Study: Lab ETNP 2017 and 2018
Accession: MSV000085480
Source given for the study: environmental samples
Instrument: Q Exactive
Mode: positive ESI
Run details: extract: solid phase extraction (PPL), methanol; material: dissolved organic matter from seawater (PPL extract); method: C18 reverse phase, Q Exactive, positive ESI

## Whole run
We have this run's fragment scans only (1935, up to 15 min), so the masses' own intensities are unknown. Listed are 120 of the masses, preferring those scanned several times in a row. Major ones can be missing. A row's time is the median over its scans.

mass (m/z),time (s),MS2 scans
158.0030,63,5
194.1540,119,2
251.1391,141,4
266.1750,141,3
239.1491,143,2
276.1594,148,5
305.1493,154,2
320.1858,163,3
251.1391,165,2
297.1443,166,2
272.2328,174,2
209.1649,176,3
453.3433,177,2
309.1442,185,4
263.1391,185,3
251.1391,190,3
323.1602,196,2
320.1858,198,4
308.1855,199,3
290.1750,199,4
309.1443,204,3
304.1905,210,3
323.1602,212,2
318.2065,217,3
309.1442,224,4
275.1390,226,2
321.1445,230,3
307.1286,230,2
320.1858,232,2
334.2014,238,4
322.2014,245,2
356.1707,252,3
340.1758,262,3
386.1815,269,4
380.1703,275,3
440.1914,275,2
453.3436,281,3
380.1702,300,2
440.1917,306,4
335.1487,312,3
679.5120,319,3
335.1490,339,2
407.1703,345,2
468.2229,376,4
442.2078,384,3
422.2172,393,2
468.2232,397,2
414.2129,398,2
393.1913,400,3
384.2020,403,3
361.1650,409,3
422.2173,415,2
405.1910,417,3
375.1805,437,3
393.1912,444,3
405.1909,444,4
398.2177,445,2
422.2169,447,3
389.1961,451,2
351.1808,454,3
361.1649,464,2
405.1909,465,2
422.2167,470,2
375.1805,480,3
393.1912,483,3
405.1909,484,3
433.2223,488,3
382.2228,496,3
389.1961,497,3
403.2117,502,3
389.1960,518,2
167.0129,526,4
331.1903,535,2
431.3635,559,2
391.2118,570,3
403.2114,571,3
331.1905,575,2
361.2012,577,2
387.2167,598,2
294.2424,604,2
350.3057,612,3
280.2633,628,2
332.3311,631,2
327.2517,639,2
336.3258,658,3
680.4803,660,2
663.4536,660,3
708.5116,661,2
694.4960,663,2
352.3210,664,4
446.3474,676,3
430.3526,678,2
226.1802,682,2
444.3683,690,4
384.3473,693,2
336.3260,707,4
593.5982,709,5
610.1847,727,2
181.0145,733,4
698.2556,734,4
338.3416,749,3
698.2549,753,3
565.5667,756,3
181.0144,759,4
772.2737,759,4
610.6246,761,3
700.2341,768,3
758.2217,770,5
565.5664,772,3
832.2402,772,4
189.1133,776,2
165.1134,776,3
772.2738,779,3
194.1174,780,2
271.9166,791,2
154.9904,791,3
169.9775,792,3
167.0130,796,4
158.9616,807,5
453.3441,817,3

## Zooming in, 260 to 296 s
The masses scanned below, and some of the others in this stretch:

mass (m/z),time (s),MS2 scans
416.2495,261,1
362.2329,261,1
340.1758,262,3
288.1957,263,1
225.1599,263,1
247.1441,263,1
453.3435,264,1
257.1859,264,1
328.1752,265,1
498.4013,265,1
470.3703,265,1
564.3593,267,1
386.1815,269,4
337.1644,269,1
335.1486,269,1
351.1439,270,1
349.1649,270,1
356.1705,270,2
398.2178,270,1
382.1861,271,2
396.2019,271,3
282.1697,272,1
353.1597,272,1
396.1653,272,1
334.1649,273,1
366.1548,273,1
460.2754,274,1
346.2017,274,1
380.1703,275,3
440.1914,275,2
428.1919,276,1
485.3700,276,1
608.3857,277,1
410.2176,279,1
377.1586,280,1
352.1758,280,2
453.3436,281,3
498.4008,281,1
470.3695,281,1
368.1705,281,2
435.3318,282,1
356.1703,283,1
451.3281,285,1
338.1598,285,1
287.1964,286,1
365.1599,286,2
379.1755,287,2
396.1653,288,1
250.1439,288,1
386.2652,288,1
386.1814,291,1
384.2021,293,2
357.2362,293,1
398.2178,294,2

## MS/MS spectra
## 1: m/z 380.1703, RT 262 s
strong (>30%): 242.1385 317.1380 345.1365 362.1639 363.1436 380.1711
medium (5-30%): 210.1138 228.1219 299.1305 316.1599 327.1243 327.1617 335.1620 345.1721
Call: Composition C19H26NO7+; not identified further.

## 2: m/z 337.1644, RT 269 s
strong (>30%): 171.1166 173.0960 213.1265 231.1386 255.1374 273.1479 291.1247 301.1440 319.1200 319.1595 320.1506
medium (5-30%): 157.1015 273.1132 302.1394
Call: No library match. No formula scored well. Neutral losses: 2 H2O to 301.1440, CH2O2 + H2O to 273.1479, C6H12O6 to 157.1015. By mass alone: 171.1166 C13H15+, 157.1015 C12H13+.

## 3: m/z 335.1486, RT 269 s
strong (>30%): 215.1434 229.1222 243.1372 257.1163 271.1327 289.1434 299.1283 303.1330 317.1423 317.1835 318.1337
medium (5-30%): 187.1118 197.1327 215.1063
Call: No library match. No formula scored well. Neutral losses: 2 H2O to 299.1283, CH2O2 to 289.1434, CH2O2 + H2O to 271.1327.

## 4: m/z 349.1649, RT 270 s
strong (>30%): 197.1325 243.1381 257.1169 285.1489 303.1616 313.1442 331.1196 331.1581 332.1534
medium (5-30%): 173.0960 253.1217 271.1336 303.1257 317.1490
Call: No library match. No formula scored well. Neutral losses: 2 H2O to 313.1442, CH2O2 + H2O to 285.1489.

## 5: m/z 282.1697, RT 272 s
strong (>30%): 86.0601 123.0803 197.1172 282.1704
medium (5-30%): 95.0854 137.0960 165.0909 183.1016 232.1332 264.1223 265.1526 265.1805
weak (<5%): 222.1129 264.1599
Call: Composition C15H24NO4+; not identified further.
Peaks: 86.0601 = C4H8NO+ | 95.0854 = C7H11+ | 123.0803 = C8H11O+ | 137.0960 = C9H13O+ | 165.0909 = C10H13O2+ | 183.1016 = C10H15O3+ (loss of C5H9NO) | 197.1172 = C11H17O3+ (loss of C4H7NO) | 222.1129 = C12H16NO3+ (loss of C3H8O) | 232.1332 = C14H18NO2+ | 264.1599 = C15H22NO3+ (loss of H2O) | 282.1704 = C15H24NO4+ precursor

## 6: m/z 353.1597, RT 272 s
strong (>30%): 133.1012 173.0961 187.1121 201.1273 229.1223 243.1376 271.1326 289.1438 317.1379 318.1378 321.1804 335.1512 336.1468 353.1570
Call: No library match. No formula scored well. Neutral losses: 2 H2O to 317.1379, CH2O2 + H2O to 289.1438, C6H12O6 to 173.0961. By mass alone: 133.1012 C10H13+.

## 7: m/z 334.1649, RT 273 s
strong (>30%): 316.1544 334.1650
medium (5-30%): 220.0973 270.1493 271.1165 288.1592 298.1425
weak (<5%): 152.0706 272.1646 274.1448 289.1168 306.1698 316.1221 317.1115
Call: Composition C18H24NO5+; not identified further.
Peaks: 152.0706 = C8H10NO2+ | 220.0973 = C12H14NO3+ | 270.1493 = C17H20NO2+ (loss of CH2O2 + H2O) | 272.1646 = C17H22NO2+ (loss of CH2O3) | 274.1448 = C16H20NO3+ (loss of C2H4O2) | 288.1592 = C17H22NO3+ (loss of CH2O2) | 298.1425 = C18H20NO3+ (loss of 2 H2O) | 306.1698 = C17H24NO4+ (loss of CO) | 316.1544 = C18H22NO4+ (loss of H2O) | 334.1650 = C18H24NO5+ precursor

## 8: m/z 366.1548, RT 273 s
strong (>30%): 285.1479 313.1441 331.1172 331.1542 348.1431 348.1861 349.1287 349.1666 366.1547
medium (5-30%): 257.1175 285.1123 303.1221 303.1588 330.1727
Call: Composition C18H24NO7+; not identified further.

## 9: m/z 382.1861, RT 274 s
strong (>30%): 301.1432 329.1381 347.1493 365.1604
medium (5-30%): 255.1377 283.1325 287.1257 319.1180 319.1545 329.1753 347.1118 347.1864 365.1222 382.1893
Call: C19H28NO7+; most likely C19H24O7 as [M+NH4]+. No structure assigned.
Peaks: 255.1377 = C17H19O2+ | 283.1325 = C18H19O3+ | 301.1432 = C18H21O4+ | 319.1180 = C17H19O6+ | 319.1545 = C18H23O5+ (loss of CH5NO2) | 329.1381 = C19H21O5+ (loss of 2 H2O + NH3) | 347.1493 = C19H23O6+ (loss of H2O + NH3) | 365.1604 = C19H25O7+ (loss of NH3) | 382.1893 = C19H28NO7+ precursor

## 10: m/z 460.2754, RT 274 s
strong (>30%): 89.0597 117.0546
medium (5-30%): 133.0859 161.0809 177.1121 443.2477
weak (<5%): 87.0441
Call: [M+NH4]+ of C19H38O11, probably COC(=O)COCCOCCOCCOCCOCCOCCOCCOCCO.
Peaks: 89.0597 = C4H9O2+ (piece *CCOCCO) | 117.0546 = C5H9O3+ | 133.0859 = C6H13O3+ (piece *CCOCCOCCO) | 161.0809 = C7H13O4+ | 177.1121 = C8H17O4+ (piece *CCOCCOCCOCCO) | 443.2477 = C19H39O11+ (loss of NH3)
Chance of each structure for C19H38O11 [M+NH4]+: COC(=O)COCCOCCOCCOCCOCCOCCOCCOCCO, p=0.74 | O=C(O)CCOCCOCCOCCOCCOCCOCCOCCOCCO, p=0.05 | not listed, p=0.21

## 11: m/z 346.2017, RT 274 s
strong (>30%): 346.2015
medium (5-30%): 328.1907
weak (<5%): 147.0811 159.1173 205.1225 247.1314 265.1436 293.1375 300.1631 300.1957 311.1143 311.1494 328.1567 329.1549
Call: Ion formula probably C20H28NO4+.
Peaks: 147.0811 = C10H11O+ | 159.1173 = C12H15+ | 205.1225 = C13H17O2+ | 265.1436 = C15H21O4+ (loss of C5H7N) | 300.1957 = C19H26NO2+ (loss of CH2O2) | 328.1907 = C20H26NO3+ (loss of H2O) | 346.2015 = C20H28NO4+ precursor

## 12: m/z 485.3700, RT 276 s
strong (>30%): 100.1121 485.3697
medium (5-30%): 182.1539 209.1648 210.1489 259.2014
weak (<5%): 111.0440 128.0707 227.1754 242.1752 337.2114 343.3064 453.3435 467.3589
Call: C25H49N4O5+; most likely C25H48N4O5 as [M+H]+. No structure assigned.
Peaks: 100.1121 = C6H14N+ | 111.0440 = C6H7O2+ | 128.0707 = C6H10NO2+ | 182.1539 = C11H20NO+ | 209.1648 = C12H21N2O+ | 210.1489 = C12H20NO2+ | 227.1754 = C12H23N2O2+ | 242.1752 = C13H24NO3+ | 259.2014 = C13H27N2O3+ | 343.3064 = C18H39N4O2+ | 453.3435 = C24H45N4O4+ (loss of CH4O) | 467.3589 = C25H47N4O4+ (loss of H2O) | 485.3697 = C25H49N4O5+ precursor

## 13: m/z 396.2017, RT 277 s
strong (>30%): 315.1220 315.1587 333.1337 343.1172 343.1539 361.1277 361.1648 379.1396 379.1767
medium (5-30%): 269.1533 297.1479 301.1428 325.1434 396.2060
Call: C20H30NO7+; most likely C20H26O7 as [M+NH4]+. No structure assigned.
Peaks: 269.1533 = C18H21O2+ | 297.1479 = C19H21O3+ | 301.1428 = C18H21O4+ | 315.1220 = C18H19O5+ | 315.1587 = C19H23O4+ | 325.1434 = C20H21O4+ | 333.1337 = C18H21O6+ | 343.1539 = C20H23O5+ (loss of 2 H2O + NH3) | 361.1648 = C20H25O6+ (loss of H2O + NH3) | 379.1767 = C20H27O7+ (loss of NH3) | 396.2060 = C20H30NO7+ precursor

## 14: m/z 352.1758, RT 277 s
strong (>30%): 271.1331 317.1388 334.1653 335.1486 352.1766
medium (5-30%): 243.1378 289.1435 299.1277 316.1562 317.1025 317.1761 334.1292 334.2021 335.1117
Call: Composition C18H26NO6+; not identified further.
Peaks: 243.1378 = C16H19O2+ | 271.1331 = C17H19O3+ | 289.1435 = C17H21O4+ (loss of CH5NO2) | 299.1277 = C18H19O4+ (loss of 2 H2O + NH3) | 317.1388 = C18H21O5+ (loss of H2O + NH3) | 334.1653 = C18H24NO5+ (loss of H2O) | 335.1486 = C18H23O6+ (loss of NH3) | 352.1766 = C18H26NO6+ precursor

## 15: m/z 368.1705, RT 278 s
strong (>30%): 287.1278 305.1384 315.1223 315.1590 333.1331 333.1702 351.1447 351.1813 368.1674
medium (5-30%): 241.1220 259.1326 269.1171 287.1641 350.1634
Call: C18H26NO7+; most likely C18H22O7 as [M+NH4]+. No structure assigned.
Peaks: 241.1220 = C16H17O2+ | 259.1326 = C16H19O3+ | 269.1171 = C17H17O3+ | 287.1278 = C17H19O4+ | 305.1384 = C17H21O5+ (loss of CH5NO2) | 315.1223 = C18H19O5+ (loss of 2 H2O + NH3) | 333.1331 = C18H21O6+ (loss of H2O + NH3) | 351.1447 = C18H23O7+ (loss of NH3) | 368.1674 = C18H26NO7+ precursor

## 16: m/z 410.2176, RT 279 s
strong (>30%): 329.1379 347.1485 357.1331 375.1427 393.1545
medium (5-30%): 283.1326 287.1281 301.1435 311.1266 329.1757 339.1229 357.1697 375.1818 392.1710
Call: C21H32NO7+; most likely C21H28O7 as [M+NH4]+. No structure assigned. Much of the strong signal is not assigned to this ion.

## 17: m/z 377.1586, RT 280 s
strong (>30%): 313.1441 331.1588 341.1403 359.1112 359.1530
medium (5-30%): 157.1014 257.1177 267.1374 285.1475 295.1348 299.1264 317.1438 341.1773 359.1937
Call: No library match. No formula scored well. By mass alone: 157.1014 C12H13+.

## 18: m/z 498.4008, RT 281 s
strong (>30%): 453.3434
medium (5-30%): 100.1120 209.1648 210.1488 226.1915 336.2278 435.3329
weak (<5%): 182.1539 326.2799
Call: Ion formula probably C25H56NO8+. The call may need more than this one scan.
Peaks: 182.1539 = C11H20NO+ | 210.1488 = C12H20NO2+ | 435.3329 = C23H47O7+ | 453.3434 = C23H49O8+ (loss of C2H7N)
Chance of each structure for C25H52O8 [M+NH4]+: CCCCCCCCCCCOCCOCCOCCOCCOCCOCCOCCO, p=0.35 | not listed, p=0.65

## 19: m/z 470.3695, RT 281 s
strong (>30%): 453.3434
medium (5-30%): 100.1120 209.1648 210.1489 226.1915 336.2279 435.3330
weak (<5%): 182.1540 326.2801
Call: [M+NH4]+ of C24H44N4O4; best candidate, uncertain: O=C1CCCCC(=O)NCCCCCCNC(=O)CCCCC(=O)NCCCCCCN1. Likely class: Lactams.
Peaks: 100.1120 = C6H14N+ | 182.1540 = C11H20NO+ | 209.1648 = C12H21N2O+ | 210.1489 = C12H20NO2+ | 226.1915 = C12H24N3O+ | 435.3330 = C24H43N4O3+ (loss of H2O + NH3) | 453.3434 = C24H45N4O4+ (loss of NH3)
Chance of each structure for C24H44N4O4 [M+NH4]+: O=C1CCCCC(=O)NCCCCCCNC(=O)CCCCC(=O)NCCCCCCN1, p=0.68 | not listed, p=0.32

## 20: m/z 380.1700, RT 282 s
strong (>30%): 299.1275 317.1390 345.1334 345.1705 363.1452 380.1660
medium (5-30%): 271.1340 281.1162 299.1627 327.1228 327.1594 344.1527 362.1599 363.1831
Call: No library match. No formula scored well. Neutral losses: H2O to 362.1599, H2O + NH3 to 345.1334.

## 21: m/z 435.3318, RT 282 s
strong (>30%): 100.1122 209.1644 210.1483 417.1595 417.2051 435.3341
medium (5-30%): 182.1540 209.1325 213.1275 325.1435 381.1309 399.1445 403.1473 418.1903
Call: Ion formula probably C24H43N4O3+. This scan alone may not settle the call.
Peaks: 100.1122 = C6H14N+ | 182.1540 = C11H20NO+ | 209.1325 = C16H17+ | 209.1644 = C12H21N2O+ | 210.1483 = C12H20NO2+ | 213.1275 = C15H17O+ | 435.3341 = C24H43N4O3+ precursor

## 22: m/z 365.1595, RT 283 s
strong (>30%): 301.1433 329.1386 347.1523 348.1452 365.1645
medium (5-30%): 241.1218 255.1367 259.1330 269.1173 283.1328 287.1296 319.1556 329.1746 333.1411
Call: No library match. No formula scored well. Neutral losses: 2 H2O to 329.1386, CH2O2 + H2O to 301.1433.

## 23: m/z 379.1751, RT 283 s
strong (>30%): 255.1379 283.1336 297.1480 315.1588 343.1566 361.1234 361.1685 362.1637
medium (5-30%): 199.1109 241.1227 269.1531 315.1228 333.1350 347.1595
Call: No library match. No formula scored well. Neutral losses: CH2O2 + H2O to 315.1588, C6H12O6 to 199.1109.

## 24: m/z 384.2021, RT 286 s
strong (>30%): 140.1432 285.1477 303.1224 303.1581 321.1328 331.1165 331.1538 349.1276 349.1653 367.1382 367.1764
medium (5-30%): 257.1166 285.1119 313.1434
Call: Composition C19H30NO7+; not identified further.
Peaks: 257.1166 = C16H17O3+ | 285.1119 = C17H17O4+ | 285.1477 = C18H21O3+ | 303.1224 = C17H19O5+ | 303.1581 = C18H23O4+ | 313.1434 = C19H21O4+ | 321.1328 = C17H21O6+ | 331.1538 = C19H23O5+ (loss of 2 H2O + NH3) | 349.1653 = C19H25O6+ (loss of H2O + NH3) | 367.1764 = C19H27O7+ (loss of NH3)

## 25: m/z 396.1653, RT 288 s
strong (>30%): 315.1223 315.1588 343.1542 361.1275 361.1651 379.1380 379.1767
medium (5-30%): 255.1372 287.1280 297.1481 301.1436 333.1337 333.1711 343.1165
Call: C19H26NO8+; most likely C19H22O8 as [M+NH4]+. No structure assigned.
Peaks: 255.1372 = C17H19O2+ | 287.1280 = C17H19O4+ | 301.1436 = C18H21O4+ (loss of CH5NO4) | 315.1223 = C18H19O5+ | 333.1337 = C18H21O6+ (loss of CH5NO2) | 343.1165 = C19H19O6+ (loss of 2 H2O + NH3) | 361.1275 = C19H21O7+ (loss of H2O + NH3) | 379.1380 = C19H23O8+ (loss of NH3)

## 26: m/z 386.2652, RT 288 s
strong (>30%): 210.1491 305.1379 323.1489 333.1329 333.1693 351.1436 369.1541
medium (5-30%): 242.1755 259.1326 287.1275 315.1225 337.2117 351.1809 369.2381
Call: Ion formula probably C19H36N3O5+. Much of the strong signal is not assigned to this ion.

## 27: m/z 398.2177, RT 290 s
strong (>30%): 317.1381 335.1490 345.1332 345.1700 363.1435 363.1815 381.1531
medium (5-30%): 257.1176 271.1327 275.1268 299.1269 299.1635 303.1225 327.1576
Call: C20H32NO7+; most likely C20H28O7 as [M+NH4]+. No structure assigned.
Peaks: 271.1327 = C17H19O3+ | 299.1269 = C18H19O4+ | 299.1635 = C19H23O3+ | 303.1225 = C17H19O5+ | 317.1381 = C18H21O5+ | 327.1576 = C20H23O4+ | 335.1490 = C18H23O6+ | 345.1700 = C20H25O5+ (loss of 2 H2O + NH3) | 363.1815 = C20H27O6+ (loss of H2O + NH3)

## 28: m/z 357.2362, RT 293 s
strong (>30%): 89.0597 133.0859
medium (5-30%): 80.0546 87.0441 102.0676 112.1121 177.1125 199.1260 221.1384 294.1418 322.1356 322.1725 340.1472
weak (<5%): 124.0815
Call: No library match. No formula scored well. By mass alone: 133.0859 C6H13O3+, 112.1121 C7H14N+, 89.0597 C4H9O2+, 87.0441 C4H7O2+.

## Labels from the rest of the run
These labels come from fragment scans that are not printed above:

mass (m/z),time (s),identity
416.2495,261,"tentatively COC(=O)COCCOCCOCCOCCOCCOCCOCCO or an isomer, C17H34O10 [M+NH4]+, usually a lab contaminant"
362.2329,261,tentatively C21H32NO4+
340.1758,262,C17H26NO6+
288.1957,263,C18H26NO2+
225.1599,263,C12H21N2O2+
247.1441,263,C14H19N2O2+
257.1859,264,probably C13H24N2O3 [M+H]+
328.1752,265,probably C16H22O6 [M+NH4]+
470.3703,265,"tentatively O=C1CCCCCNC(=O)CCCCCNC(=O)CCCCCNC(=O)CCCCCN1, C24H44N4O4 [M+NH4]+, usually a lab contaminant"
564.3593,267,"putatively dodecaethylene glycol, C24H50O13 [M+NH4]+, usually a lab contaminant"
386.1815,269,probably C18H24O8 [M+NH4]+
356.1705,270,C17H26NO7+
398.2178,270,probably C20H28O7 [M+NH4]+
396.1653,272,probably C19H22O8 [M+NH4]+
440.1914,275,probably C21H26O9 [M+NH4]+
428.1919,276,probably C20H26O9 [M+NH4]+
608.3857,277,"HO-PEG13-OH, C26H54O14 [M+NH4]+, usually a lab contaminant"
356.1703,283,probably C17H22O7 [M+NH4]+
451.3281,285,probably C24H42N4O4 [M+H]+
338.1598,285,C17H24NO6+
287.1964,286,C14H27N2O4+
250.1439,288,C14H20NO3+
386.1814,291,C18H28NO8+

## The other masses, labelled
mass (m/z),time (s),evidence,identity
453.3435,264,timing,"probably [M+H]+ of the molecule that gives 470.3703 (tentatively O=C1CCCCCNC(=O)CCCCCNC(=O)CCCCCNC(=O)CCCCCN1), usually a lab contaminant"
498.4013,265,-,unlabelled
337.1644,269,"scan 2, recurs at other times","unlabelled (perhaps background, or a peak's tail)"
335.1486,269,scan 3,unlabelled
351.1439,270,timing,probably [M+H-H2O]+ of the molecule that gives 386.1815 (C18H24O8)
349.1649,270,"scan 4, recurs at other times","unlabelled (perhaps background, or a peak's tail)"
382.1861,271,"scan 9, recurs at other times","probably C19H24O7 [M+NH4]+ (perhaps background, or a peak's tail)"
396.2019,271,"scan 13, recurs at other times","probably C20H26O7 [M+NH4]+ (perhaps background, or a peak's tail)"
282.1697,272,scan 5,C15H24NO4+
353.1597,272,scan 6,unlabelled
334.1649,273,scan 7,C18H24NO5+
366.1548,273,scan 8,probably C18H24NO7+
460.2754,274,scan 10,"likely COC(=O)COCCOCCOCCOCCOCCOCCOCCOCCO, C19H38O11 [M+NH4]+, usually a lab contaminant"
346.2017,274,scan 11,tentatively C20H28NO4+
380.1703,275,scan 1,probably C19H26NO7+
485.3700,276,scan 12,probably C25H48N4O5 [M+H]+
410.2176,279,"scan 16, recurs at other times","probably C21H28O7 [M+NH4]+ (the spectrum may be mixed) (perhaps background, or a peak's tail)"
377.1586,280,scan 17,unlabelled
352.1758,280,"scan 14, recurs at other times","C18H26NO6+ (perhaps background, or a peak's tail)"
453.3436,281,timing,"probably [M+H]+ of the molecule that gives 470.3695 (tentatively O=C1CCCCC(=O)NCCCCCCNC(=O)CCCCC(=O)NCCCCCCN1), usually a lab contaminant"
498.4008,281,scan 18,tentatively C25H56NO8+
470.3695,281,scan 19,"tentatively O=C1CCCCC(=O)NCCCCCCNC(=O)CCCCC(=O)NCCCCCCN1, C24H44N4O4 [M+NH4]+, usually a lab contaminant"
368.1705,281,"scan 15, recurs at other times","probably C18H22O7 [M+NH4]+ (perhaps background, or a peak's tail)"
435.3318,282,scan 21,tentatively C24H43N4O3+
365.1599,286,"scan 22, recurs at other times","unlabelled (perhaps background, or a peak's tail)"
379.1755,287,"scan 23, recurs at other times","unlabelled (perhaps background, or a peak's tail)"
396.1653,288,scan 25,probably C19H22O8 [M+NH4]+
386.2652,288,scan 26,tentatively C19H36N3O5+ (the spectrum may be mixed)
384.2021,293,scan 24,C19H30NO7+
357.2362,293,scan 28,unlabelled
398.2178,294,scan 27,probably C20H28O7 [M+NH4]+

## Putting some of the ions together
- At 265 s, 2 masses probably come from one molecule, tentatively O=C1CCCCCNC(=O)CCCCCNC(=O)CCCCCNC(=O)CCCCCN1 (C24H44N4O4), usually a lab contaminant: 470.3703 [M+NH4]+ and 453.3435 [M+H]+.
- At 269 s, 2 masses probably come from one molecule, C18H24O8: 386.1815 [M+NH4]+ and 351.1439 [M+H-H2O]+.
- At 281 s, 2 masses probably come from one molecule, tentatively O=C1CCCCC(=O)NCCCCCCNC(=O)CCCCC(=O)NCCCCCCN1 (C24H44N4O4), usually a lab contaminant: 470.3695 [M+NH4]+ and 453.3436 [M+H]+.